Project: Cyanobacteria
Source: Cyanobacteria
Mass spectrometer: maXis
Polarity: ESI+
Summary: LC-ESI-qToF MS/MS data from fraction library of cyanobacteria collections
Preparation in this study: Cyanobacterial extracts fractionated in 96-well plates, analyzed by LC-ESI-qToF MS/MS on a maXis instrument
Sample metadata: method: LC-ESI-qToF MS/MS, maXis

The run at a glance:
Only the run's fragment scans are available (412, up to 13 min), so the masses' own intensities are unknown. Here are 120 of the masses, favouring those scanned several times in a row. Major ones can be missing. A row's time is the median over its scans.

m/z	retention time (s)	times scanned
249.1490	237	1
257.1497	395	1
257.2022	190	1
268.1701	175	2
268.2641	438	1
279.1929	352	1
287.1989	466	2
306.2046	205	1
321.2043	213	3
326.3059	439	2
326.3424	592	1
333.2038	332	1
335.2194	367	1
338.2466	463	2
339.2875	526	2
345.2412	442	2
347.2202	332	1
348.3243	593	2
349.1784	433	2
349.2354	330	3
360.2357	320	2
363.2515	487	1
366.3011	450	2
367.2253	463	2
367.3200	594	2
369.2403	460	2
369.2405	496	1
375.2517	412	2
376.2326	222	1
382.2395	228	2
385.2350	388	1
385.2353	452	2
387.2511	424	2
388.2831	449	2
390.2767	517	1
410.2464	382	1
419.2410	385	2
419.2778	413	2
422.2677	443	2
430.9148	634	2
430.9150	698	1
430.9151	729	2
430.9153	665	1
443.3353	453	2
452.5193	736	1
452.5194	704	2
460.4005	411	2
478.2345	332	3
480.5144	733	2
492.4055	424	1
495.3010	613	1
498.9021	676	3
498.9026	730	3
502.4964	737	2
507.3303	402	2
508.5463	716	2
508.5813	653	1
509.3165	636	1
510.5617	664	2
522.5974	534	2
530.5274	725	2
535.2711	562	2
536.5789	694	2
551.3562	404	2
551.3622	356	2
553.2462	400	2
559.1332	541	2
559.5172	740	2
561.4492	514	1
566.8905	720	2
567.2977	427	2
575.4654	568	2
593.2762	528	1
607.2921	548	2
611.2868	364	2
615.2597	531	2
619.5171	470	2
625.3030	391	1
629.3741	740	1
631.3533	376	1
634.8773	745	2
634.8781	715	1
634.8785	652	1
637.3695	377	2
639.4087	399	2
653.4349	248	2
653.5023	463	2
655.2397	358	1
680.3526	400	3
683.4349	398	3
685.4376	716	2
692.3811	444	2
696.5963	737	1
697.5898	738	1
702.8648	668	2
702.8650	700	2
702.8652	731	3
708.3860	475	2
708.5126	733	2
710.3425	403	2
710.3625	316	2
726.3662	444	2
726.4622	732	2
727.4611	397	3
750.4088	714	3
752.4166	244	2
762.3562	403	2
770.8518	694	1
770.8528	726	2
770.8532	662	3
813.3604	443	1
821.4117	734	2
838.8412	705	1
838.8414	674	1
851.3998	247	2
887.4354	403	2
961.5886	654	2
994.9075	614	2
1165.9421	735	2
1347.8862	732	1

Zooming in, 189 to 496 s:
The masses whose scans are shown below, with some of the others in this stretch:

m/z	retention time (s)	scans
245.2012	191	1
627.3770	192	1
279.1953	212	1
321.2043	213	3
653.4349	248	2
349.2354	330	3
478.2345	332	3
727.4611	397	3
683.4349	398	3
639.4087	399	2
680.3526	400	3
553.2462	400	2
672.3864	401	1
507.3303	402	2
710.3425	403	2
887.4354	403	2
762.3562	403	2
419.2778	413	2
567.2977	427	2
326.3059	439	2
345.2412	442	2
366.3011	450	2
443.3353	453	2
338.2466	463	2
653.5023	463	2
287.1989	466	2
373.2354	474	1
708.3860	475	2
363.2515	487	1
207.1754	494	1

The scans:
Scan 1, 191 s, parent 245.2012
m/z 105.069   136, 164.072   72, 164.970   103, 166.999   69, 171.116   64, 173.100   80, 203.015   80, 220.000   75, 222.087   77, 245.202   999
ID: Likely 4-(Dimethylamino)-2-isopropyl-2-phenylvaleronitrile, CC(CC(C#N)(c1ccccc1)C(C)C)N(C)C (C16H24N2, [M+H]+).

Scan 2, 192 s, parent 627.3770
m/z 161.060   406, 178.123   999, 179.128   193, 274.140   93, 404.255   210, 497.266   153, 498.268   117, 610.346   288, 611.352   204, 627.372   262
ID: The ion is C34H51N4O7+. Confidence 0.97.

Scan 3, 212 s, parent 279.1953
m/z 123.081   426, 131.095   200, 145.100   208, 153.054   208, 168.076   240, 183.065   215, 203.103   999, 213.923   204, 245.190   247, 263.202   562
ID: Tentative composition C17H27O3+. Much of the strong signal is not assigned to this ion.

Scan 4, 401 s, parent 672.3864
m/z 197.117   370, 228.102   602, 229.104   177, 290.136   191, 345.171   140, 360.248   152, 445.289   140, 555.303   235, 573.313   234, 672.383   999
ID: [M+H]+ of C36H53N3O9; probably palmyramide A, CCCC1OC(=O)C(C(C)C)N=C(O)C(C(C)C)N(C)C(=O)C2CCCN2C(=O)C(Cc2ccccc2)OC(=O)C(C)OC(=O)C1(C)C or a near isomer. Confidence 0.86. Class: Peptidomimetics.
Possible structures for C36H53N3O9 [M+H]+ (probability): 0.35 palmyramide A, CCCC1OC(=O)C(C(C)C)N=C(O)C(C(C)C)N(C)C(=O)C2CCCN2C(=O)C(Cc2ccccc2)OC(=O)C(C)OC(=O)C1(C)C; 0.65 none of these

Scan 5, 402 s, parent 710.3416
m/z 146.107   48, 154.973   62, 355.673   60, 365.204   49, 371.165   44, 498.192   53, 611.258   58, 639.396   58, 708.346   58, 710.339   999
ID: Appears at about the same time as scan 4, and the two masses fit one molecule, C36H53N3O9, as [M+H]+ there and [M+K]+ here. So this ion is probably C36H53KN3O9+.

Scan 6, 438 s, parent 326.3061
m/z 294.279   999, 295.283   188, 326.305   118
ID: C20H40NO2+; most likely C20H39NO2 as [M+H]+. No structure assigned. Confidence 0.98.

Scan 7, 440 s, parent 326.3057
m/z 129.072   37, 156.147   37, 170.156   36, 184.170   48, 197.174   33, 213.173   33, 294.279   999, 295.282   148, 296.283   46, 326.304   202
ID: The ion is C20H40NO2+. Confidence 0.91.

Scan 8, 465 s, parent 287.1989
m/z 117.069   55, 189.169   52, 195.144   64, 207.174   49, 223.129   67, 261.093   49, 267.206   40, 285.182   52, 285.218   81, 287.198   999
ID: Tentative composition C17H28NaO2+. Another ion of the same compound would help confirm this.

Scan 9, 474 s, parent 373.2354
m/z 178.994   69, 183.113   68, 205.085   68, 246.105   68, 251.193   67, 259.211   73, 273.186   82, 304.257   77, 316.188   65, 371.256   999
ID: Tentative composition C21H34NaO4+. Another ion of the same compound would help confirm this. Much of the strong signal is not assigned to this ion.

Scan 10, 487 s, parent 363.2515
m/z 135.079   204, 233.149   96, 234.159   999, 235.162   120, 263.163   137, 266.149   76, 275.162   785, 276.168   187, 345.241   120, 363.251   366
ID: C20H36NaO4+; most likely C20H36O4 as [M+Na]+. No structure assigned. Confidence 0.93.

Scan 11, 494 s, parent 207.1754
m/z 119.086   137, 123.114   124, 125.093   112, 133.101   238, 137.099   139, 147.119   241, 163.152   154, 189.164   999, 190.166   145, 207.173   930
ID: The ion is C14H23O+. Confidence 0.95.

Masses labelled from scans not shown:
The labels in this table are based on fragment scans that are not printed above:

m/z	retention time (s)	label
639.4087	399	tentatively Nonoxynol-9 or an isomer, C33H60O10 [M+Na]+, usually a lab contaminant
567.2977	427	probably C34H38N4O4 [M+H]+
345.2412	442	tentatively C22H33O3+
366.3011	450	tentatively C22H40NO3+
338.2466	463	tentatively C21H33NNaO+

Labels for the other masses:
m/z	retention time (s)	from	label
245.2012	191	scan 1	likely 4-(Dimethylamino)-2-isopropyl-2-phenylvaleronitrile, C16H24N2 [M+H]+
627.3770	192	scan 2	C34H51N4O7+
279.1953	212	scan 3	tentatively C17H27O3+ (the spectrum may be mixed)
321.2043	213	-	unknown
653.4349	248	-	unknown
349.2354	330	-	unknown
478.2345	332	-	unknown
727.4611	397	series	likely an ethoxylated polymer, in a series with steps of C2H4O
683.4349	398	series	likely an ethoxylated polymer, in a series with steps of C2H4O
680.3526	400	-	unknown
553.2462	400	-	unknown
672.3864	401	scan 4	likely palmyramide A or an isomer, C36H53N3O9 [M+H]+
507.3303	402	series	likely an ethoxylated polymer, in a series with steps of C2H4O
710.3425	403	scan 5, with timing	probably [M+K]+ of the molecule that gives 672.3864 (likely palmyramide A or an isomer)
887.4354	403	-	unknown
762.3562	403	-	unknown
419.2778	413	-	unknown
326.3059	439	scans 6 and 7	probably C20H39NO2 [M+H]+
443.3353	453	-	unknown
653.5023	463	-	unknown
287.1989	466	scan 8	tentatively C17H28NaO2+
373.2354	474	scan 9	tentatively C21H34NaO4+ (the spectrum may be mixed)
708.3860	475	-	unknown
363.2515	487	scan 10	probably C20H36O4 [M+Na]+
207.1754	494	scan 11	C14H23O+

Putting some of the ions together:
- At 401 s, 2 masses probably come from one molecule, likely palmyramide A or an isomer (C36H53N3O9): 672.3864 [M+H]+ and 710.3425 [M+K]+.